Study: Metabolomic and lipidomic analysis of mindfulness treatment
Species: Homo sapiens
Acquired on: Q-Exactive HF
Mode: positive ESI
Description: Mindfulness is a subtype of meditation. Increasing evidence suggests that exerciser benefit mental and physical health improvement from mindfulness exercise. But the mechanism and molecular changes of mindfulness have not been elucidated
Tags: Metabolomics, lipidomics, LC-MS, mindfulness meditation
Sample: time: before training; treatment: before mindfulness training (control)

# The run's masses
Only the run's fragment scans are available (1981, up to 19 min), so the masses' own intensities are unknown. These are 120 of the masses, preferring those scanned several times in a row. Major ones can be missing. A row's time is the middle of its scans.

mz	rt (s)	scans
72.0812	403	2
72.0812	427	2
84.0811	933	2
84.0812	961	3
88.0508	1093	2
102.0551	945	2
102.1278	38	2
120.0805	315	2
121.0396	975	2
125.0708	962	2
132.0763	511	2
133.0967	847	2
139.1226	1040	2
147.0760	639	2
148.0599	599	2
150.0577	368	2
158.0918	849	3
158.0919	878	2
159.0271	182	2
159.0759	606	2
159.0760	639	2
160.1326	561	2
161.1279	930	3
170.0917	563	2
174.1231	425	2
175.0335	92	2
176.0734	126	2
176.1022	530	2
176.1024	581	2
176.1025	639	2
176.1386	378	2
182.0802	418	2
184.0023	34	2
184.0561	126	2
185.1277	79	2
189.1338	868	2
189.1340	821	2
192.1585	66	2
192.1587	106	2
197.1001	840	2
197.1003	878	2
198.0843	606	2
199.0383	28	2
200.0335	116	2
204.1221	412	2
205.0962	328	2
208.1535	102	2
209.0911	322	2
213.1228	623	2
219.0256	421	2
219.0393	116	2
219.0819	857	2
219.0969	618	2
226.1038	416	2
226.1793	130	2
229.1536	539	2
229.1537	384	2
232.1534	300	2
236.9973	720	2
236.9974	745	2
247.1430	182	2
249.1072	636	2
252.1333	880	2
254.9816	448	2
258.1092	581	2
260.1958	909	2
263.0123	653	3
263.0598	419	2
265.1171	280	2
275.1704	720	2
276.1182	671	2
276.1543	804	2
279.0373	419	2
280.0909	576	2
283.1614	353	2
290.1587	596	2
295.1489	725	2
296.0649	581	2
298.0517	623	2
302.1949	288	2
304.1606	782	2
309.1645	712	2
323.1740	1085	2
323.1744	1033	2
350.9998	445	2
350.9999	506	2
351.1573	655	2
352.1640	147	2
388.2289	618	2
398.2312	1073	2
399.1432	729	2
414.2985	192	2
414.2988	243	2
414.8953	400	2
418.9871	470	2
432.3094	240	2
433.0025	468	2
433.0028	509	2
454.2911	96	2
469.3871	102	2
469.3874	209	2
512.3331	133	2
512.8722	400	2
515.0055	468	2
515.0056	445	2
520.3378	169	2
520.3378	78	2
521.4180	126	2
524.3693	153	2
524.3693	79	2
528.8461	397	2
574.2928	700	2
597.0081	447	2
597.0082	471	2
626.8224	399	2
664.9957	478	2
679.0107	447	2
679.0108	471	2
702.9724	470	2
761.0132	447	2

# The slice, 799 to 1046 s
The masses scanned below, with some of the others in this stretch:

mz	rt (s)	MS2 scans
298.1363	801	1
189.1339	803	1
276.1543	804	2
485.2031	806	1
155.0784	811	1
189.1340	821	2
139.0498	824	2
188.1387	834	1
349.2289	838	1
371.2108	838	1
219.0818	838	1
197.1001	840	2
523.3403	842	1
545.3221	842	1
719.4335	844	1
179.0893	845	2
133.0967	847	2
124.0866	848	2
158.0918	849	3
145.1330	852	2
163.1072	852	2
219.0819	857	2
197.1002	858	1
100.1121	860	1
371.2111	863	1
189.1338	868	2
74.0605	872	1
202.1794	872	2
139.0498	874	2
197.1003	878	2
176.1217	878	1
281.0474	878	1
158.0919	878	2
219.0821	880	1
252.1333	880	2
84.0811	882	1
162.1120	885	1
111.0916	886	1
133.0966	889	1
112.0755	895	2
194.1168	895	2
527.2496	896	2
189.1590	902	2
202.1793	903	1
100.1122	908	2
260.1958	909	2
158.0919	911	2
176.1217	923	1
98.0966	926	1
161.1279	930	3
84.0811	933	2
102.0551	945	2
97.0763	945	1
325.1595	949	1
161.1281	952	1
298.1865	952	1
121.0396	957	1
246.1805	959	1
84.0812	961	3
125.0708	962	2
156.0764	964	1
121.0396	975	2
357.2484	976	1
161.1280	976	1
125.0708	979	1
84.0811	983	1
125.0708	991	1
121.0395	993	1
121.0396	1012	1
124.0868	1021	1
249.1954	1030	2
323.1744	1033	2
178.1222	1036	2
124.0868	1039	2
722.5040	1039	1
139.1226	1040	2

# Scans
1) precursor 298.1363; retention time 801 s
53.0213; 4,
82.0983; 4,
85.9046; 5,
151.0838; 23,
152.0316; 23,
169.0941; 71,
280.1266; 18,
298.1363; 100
Peaks explained: 280.1266 C11H19N3NaO4+, 169.0941 C6H14N2NaO2+, 152.0316 C5H7NNaO3+, 151.0838 C6H12N2NaO+. Ion formula C11H21N3NaO5+; adduct and structure open.

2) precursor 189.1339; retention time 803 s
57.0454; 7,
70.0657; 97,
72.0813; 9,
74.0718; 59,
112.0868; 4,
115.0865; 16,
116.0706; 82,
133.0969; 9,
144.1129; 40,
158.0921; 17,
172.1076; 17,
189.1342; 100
Fragment formulas: 172.1076 C7H14N3O2+, 144.1129 C6H14N3O+, 116.0706 C5H10NO2+, 70.0657 C4H8N+. [M+H]+, C7H16N4O2, O=C(O)C(N)CCCNC(=N)NC, Targinine [level 2]

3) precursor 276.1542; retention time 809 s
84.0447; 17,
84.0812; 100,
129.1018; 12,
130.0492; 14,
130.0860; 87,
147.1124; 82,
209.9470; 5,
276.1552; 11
Neutral losses: C5H7NO3 (pyroglutamic acid) to 147.1124. C11H21N3O5, [M+H]+, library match (level 2). SMILES NC(CCCCNC(=O)CCC(N)C(=O)O)C(=O)O

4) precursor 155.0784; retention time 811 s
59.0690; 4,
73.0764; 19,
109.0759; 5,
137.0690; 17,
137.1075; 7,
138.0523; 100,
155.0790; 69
Assigned product ions: 138.0523 C5H9NNaO2+, 137.0690 C5H10N2NaO+, 73.0764 C3H9N2+. C5H12N2NaO2+; most likely C5H12N2O2 as [M+Na]+. No structure assigned.
Candidates for C5H12N2O2 [M+Na]+, with the chance of each:
  Ornithine, NCCCC(N)C(=O)O: 0.21
  3,5-diaminopentanoic acid, NCCC(N)CC(=O)O: 0.13
  something else: 0.66

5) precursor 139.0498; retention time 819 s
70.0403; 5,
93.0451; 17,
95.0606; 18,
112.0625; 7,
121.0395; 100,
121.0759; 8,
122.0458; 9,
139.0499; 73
Fragments: 121.0395 C6H5N2O+, 95.0606 C5H7N2+, 93.0451 C5H5N2+. C6H6N2O2, seen as [M+H]+. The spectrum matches Urocanic acid, O=C(O)C=Cc1cnc[nH]1 (MSI level 2).

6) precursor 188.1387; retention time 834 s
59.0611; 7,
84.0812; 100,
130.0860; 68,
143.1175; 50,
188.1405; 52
Assigned ions: 130.0860 C6H12NO2+, 84.0812 C5H10N+. [M+H]+, C8H17N3O2, CC(N)=NCCCCC(N)C(=O)O, NIL [level 2]

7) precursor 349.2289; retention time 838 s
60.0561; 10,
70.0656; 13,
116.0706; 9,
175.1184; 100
Assigned product ions: 175.1184 C6H15N4O2+, 116.0706 C5H10NO2+, 70.0656 C4H8N+. Ion formula C12H29N8O4+; adduct and structure open. Likely class: Carboxylic acids and derivatives.

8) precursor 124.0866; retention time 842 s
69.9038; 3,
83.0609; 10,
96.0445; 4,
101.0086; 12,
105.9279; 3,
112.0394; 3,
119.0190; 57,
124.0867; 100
Ion formula C6H10N3+; adduct and structure open. This scan alone may not settle the call.

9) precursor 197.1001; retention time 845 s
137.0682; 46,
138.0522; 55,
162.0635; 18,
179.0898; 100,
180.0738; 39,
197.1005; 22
Neutral losses: H2O (water) to 179.0898. [M+Na]+, C6H14N4O2, O=C(O)C(N)CCCNC(=N)N, Arginine [level 2]

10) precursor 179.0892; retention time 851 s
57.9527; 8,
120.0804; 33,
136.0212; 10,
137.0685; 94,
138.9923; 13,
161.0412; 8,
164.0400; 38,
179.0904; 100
Ion formula probably C6H12N4NaO+. This ion alone may not settle the call.

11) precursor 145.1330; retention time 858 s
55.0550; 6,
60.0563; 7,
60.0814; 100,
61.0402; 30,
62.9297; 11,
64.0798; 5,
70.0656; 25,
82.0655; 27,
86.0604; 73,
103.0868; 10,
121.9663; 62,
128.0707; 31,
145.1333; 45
Losses from the precursor: C3H6 to 103.0868, C3H9N to 86.0604. Assigned ions: 103.0868 C4H11N2O+, 86.0604 C4H8NO+, 82.0655 C5H8N+, 70.0656 C4H8N+, 60.0814 C3H10N+, 55.0550 C4H7+. C7H17N2O+; most likely C7H16N2O as [M+H]+. No structure assigned.

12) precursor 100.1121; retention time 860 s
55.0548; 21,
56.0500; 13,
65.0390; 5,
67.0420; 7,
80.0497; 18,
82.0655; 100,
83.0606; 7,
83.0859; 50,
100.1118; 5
Losses from the precursor: NH3 to 83.0859, C2H7N to 55.0548. Fragments: 83.0859 C6H11+, 55.0548 C4H7+. C6H14N+; most likely C6H13N as [M+H]+. No structure assigned.

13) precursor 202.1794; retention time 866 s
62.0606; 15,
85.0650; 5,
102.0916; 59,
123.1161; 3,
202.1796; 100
Assigned product ions: 102.0916 C5H12NO+, 62.0606 C2H8NO+. Tentatively 4-Hydroxy-1-(2-hydroxyethyl)-2,2,6,6-tetramethylpiperidine, CC1(C)CC(O)CC(C)(C)N1CCO or a related isomer (C11H23NO2, [M+H]+).
Candidates for C11H23NO2 [M+H]+, with the chance of each:
  4-Hydroxy-1-(2-hydroxyethyl)-2,2,6,6-tetramethylpiperidine, CC1(C)CC(O)CC(C)(C)N1CCO: 0.39
  1-(2-hydroxyethyl)-2,2,5,6-tetramethylpiperidin-4-ol, CC1C(O)CC(C)(C)N(CCO)C1C: 0.04
  1-(2-hydroxyethyl)-2,2,5,5-tetramethylpiperidin-4-ol, CC1(C)CN(CCO)C(C)(C)CC1O: 0.04
  something else: 0.53

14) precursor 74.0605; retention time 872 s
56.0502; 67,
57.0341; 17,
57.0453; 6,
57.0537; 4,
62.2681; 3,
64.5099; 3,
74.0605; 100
Losses from the precursor: NH3 to 57.0341, H2O to 56.0502. Peaks explained: 57.0341 C3H5O+, 56.0502 C3H6N+. Ion formula probably C3H8NO+.
Candidates for C3H7NO [M+H]+, with the chance of each:
  2-aminoprop-2-en-1-ol, C=C(N)CO: 0.15
  N-Methylacetamide, CNC(C)=O: 0.11
  Propanamide, CCC(N)=O: 0.09
  3-aminoprop-2-en-1-ol, NC=CCO: 0.08
  Aminoacetone, CC(=O)CN: 0.07
  something else: 0.50

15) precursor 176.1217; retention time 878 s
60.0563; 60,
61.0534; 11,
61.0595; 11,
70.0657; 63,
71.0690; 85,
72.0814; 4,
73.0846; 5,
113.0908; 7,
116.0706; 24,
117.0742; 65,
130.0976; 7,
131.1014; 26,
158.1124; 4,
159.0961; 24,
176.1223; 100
Losses from the precursor: NH3 to 159.0961, CH3NO to 131.1014. Ion formula C6H15N4O2+; adduct and structure open. The selected precursor is its M+1 isotope peak.

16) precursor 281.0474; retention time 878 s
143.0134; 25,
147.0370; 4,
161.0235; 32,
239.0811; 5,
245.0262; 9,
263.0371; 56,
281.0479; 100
Likely calcium adduct ion: CaC15H13O3+.

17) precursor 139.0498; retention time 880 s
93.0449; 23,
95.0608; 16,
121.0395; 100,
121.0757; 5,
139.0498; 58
Losses from the precursor: H2O to 121.0395, CO2 to 95.0608, CH2O2 to 93.0449. Fragment formulas: 121.0395 C6H5N2O+, 95.0608 C5H7N2+, 93.0449 C5H5N2+. Tentatively Urocanic acid, O=C(O)C=Cc1cnc[nH]1 (C6H6N2O2, [M+H]+).
Candidates for C6H6N2O2 [M+H]+, with the chance of each:
  Urocanic acid, O=C(O)C=Cc1cnc[nH]1: 0.51
  something else: 0.49

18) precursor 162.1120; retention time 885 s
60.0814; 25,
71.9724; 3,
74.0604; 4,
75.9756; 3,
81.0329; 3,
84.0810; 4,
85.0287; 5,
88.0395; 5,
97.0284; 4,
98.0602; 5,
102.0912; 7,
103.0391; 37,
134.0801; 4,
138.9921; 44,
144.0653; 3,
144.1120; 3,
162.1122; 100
Losses from the precursor: C3H9N to 103.0391, C2H4O2 to 102.0912. Assigned ions: 103.0391 C4H7O3+, 102.0912 C5H12NO+, 98.0602 C5H8NO+, 88.0395 C3H6NO2+, 85.0287 C4H5O2+, 60.0814 C3H10N+. Ion formula C7H16NO3+; adduct and structure open.

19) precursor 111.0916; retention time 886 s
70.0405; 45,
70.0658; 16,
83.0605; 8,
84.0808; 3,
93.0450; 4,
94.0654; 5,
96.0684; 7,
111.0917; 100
Losses from the precursor: NH3 to 94.0654, C2H4 to 83.0605. Fragments: 83.0605 C4H7N2+, 70.0658 C4H8N+. Ion formula probably C6H11N2+.

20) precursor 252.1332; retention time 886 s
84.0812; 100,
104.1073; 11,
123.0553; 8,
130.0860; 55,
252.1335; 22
Candidate ion formulas, none certain: C12H18N3O3+, score 0.90. If right, neutral C12H17N3O3, [M+H]+. Assuming C12H18N3O3+: fragments: 130.0860 C6H12NO2+, 104.1073 C5H14NO+, 84.0812 C5H10N+. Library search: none.

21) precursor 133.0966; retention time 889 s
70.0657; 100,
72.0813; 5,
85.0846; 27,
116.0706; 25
Losses from the precursor: NH3 to 116.0706. Assigned ions: 116.0706 C5H10NO2+, 72.0813 C4H10N+, 70.0657 C4H8N+. C5H13N2O2+; most likely C5H12N2O2 as [M+H]+. No structure assigned. Likely class: Carboxylic acids and derivatives.

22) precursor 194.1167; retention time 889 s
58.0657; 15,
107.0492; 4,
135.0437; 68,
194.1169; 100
Losses from the precursor: C3H9N to 135.0437. Fragment formulas: 135.0437 C8H7O2+, 107.0492 C7H7O+, 58.0657 C3H8N+. Tentatively (4-carboxyphenyl)methyl-trimethylazanium, C[N+](C)(C)Cc1ccc(C(=O)O)cc1 (C11H16NO2, [M]+).
Candidates for C11H16NO2 [M]+, with the chance of each:
  (4-carboxyphenyl)methyl-trimethylazanium, C[N+](C)(C)Cc1ccc(C(=O)O)cc1: 0.58
  (3-carboxyphenyl)methyl-trimethylazanium, C[N+](C)(C)Cc1cccc(C(=O)O)c1: 0.06
  something else: 0.36

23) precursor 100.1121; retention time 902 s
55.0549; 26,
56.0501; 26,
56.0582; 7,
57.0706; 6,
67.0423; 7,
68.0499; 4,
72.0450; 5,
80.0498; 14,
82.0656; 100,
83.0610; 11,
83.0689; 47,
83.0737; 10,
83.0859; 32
Losses from the precursor: NH3 to 83.0859, C2H7N to 55.0549. Assigned product ions: 83.0859 C6H11+, 56.0501 C3H6N+, 55.0549 C4H7+. C6H14N+; most likely C6H13N as [M+H]+. No structure assigned.

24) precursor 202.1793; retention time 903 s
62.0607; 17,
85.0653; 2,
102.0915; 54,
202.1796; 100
Fragment formulas: 102.0915 C5H12NO+, 85.0653 C5H9O+, 62.0607 C2H8NO+. Tentatively 4-Hydroxy-1-(2-hydroxyethyl)-2,2,6,6-tetramethylpiperidine, CC1(C)CC(O)CC(C)(C)N1CCO or a related isomer (C11H23NO2, [M+H]+).
Candidates for C11H23NO2 [M+H]+, with the chance of each:
  4-Hydroxy-1-(2-hydroxyethyl)-2,2,6,6-tetramethylpiperidine, CC1(C)CC(O)CC(C)(C)N1CCO: 0.39
  1-(2-hydroxyethyl)-2,2,5,6-tetramethylpiperidin-4-ol, CC1C(O)CC(C)(C)N(CCO)C1C: 0.04
  1-(2-hydroxyethyl)-2,2,5,5-tetramethylpiperidin-4-ol, CC1(C)CN(CCO)C(C)(C)CC1O: 0.04
  something else: 0.53

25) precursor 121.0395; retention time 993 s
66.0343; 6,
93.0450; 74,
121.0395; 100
C6H5N2O+; most likely C6H4N2O as [M+H]+. No structure assigned.

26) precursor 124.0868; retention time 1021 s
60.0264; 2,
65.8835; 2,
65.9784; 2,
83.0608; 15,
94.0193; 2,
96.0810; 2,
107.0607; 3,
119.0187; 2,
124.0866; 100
Ion formula C6H10N3+; adduct and structure open. May be an in-source fragment.

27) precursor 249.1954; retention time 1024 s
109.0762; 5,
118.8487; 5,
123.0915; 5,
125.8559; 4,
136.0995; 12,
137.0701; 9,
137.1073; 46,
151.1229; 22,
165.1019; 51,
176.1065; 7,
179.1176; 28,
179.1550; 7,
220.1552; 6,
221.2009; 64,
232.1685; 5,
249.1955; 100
Assigned ions: 221.2009 C14H25N2+, 179.1176 C10H15N2O+, 165.1019 C9H13N2O+, 137.1073 C8H13N2+. Ion formula C15H25N2O+; adduct and structure open.

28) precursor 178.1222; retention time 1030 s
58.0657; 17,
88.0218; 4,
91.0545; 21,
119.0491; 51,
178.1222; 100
Fragment formulas: 119.0491 C8H7O+, 91.0545 C7H7+, 58.0657 C3H8N+. Ion formula C11H16NO+; adduct and structure open. Likely class: Benzene and substituted derivatives.
Candidates for C11H16NO [M]+, with the chance of each:
  (3-formylphenyl)methyl-trimethylazanium, C[N+](C)(C)Cc1cccc(C=O)c1: 0.29
  (2-formylphenyl)methyl-trimethylazanium, C[N+](C)(C)Cc1ccccc1C=O: 0.27
  trimethyl(phenacyl)azanium, C[N+](C)(C)CC(=O)c1ccccc1: 0.16
  (4-formylphenyl)methyl-trimethylazanium, C[N+](C)(C)Cc1ccc(C=O)cc1: 0.04
  something else: 0.24

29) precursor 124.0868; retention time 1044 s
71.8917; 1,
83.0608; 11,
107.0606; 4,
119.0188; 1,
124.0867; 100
Ion formula C6H10N3+; adduct and structure open.

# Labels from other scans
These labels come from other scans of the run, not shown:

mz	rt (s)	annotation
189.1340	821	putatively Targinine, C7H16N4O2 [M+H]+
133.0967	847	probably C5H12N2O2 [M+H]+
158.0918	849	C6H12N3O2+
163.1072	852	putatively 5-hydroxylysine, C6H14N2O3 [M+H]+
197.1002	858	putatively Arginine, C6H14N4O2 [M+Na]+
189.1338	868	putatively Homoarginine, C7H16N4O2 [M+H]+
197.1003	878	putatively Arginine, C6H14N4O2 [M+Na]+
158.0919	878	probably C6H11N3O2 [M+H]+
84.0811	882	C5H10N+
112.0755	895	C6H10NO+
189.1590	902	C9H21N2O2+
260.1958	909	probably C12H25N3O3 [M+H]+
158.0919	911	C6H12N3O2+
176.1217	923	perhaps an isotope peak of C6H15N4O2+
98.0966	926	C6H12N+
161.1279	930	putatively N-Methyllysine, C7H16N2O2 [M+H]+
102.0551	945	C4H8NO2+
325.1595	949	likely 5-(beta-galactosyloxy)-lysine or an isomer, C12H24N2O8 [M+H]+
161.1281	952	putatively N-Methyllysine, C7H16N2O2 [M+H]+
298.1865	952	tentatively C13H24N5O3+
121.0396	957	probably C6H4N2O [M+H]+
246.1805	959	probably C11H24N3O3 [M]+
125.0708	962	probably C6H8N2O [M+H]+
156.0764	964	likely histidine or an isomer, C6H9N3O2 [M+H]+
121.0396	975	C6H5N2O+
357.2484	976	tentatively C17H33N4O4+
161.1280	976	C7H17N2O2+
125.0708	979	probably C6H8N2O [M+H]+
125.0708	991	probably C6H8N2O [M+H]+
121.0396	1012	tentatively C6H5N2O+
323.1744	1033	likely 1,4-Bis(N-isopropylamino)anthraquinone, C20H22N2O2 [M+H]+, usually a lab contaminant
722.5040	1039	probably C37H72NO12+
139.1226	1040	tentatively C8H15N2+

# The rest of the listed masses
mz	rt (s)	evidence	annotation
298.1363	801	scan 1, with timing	probably [M+Na]+ of the molecule that gives 276.1543 (putatively NC(CCCCNC(=O)CCC(N)C(=O)O)C(=O)O)
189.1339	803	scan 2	putatively Targinine, C7H16N4O2 [M+H]+
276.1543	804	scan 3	putatively NC(CCCCNC(=O)CCC(N)C(=O)O)C(=O)O, C11H21N3O5 [M+H]+
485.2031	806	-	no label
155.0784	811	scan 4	probably C5H12N2O2 [M+Na]+
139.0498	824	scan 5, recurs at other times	putatively Urocanic acid, C6H6N2O2 [M+H]+ (perhaps background, or a peak's tail)
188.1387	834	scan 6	putatively NIL, C8H17N3O2 [M+H]+
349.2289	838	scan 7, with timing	probably [2M+H]+ of the molecule that gives 197.1001 (putatively Arginine)
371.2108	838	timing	probably [2M+Na]+ of the molecule that gives 197.1001 (putatively Arginine)
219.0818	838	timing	probably [M+2Na-H]+ of the molecule that gives 197.1001 (putatively Arginine)
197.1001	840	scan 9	putatively Arginine, C6H14N4O2 [M+Na]+
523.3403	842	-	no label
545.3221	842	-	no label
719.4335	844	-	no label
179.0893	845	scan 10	tentatively C6H12N4NaO+
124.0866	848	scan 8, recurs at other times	probably C6H10N3+ (perhaps background, or a peak's tail)
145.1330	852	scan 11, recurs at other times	probably C7H16N2O [M+H]+ (perhaps background, or a peak's tail)
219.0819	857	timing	probably [M+2Na-H]+ of the molecule that gives 197.1002 (putatively Arginine)
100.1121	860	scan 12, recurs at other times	probably C6H13N [M+H]+ (perhaps background, or a peak's tail)
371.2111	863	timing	probably [2M+Na]+ of the molecule that gives 197.1002 (putatively Arginine)
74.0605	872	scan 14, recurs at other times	tentatively C3H8NO+ (perhaps background, or a peak's tail)
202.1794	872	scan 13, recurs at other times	tentatively 4-Hydroxy-1-(2-hydroxyethyl)-2,2,6,6-tetramethylpiperidine or an isomer, C11H23NO2 [M+H]+, usually a lab contaminant (perhaps background, or a peak's tail)
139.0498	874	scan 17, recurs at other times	tentatively Urocanic acid, C6H6N2O2 [M+H]+ (perhaps background, or a peak's tail)
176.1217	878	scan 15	perhaps an isotope peak of C6H15N4O2+
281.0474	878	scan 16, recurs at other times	probably a calcium adduct ion (perhaps background, or a peak's tail)
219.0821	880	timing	probably [M+2Na-H]+ of the molecule that gives 197.1003 (putatively Arginine)
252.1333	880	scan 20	no label
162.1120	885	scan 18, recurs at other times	C7H16NO3+ (perhaps background, or a peak's tail)
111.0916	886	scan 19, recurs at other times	tentatively C6H11N2+ (perhaps background, or a peak's tail)
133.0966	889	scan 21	probably C5H12N2O2 [M+H]+
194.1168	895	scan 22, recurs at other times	tentatively (4-carboxyphenyl)methyl-trimethylazanium, C11H16NO2 [M]+, usually a lab contaminant (perhaps background, or a peak's tail)
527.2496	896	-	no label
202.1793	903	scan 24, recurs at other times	tentatively 4-Hydroxy-1-(2-hydroxyethyl)-2,2,6,6-tetramethylpiperidine or an isomer, C11H23NO2 [M+H]+, usually a lab contaminant (perhaps background, or a peak's tail)
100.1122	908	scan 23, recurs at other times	probably C6H13N [M+H]+ (perhaps background, or a peak's tail)
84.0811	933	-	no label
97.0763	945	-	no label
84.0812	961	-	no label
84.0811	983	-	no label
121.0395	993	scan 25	probably C6H4N2O [M+H]+
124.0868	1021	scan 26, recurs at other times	C6H10N3+ (perhaps background, or a peak's tail)
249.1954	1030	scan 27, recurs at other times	C15H25N2O+ (perhaps background, or a peak's tail)
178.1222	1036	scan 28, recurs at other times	C11H16NO+ (perhaps background, or a peak's tail)
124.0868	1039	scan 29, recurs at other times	C6H10N3+ (perhaps background, or a peak's tail)

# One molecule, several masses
- At 804 s, 2 masses probably come from one molecule, putatively NC(CCCCNC(=O)CCC(N)C(=O)O)C(=O)O (C11H21N3O5): 276.1543 [M+H]+ and 298.1363 [M+Na]+.
- At 840 s, 4 masses probably come from one molecule, putatively Arginine (C6H14N4O2): 197.1001 [M+Na]+, 219.0818 [M+2Na-H]+, 349.2289 [2M+H]+ and 371.2108 [2M+Na]+.
- At 858 s, 3 masses probably come from one molecule, putatively Arginine (C6H14N4O2): 197.1002 [M+Na]+, 219.0819 [M+2Na-H]+ and 371.2111 [2M+Na]+.
- At 878 s, 2 masses probably come from one molecule, putatively Arginine (C6H14N4O2): 197.1003 [M+Na]+ and 219.0821 [M+2Na-H]+.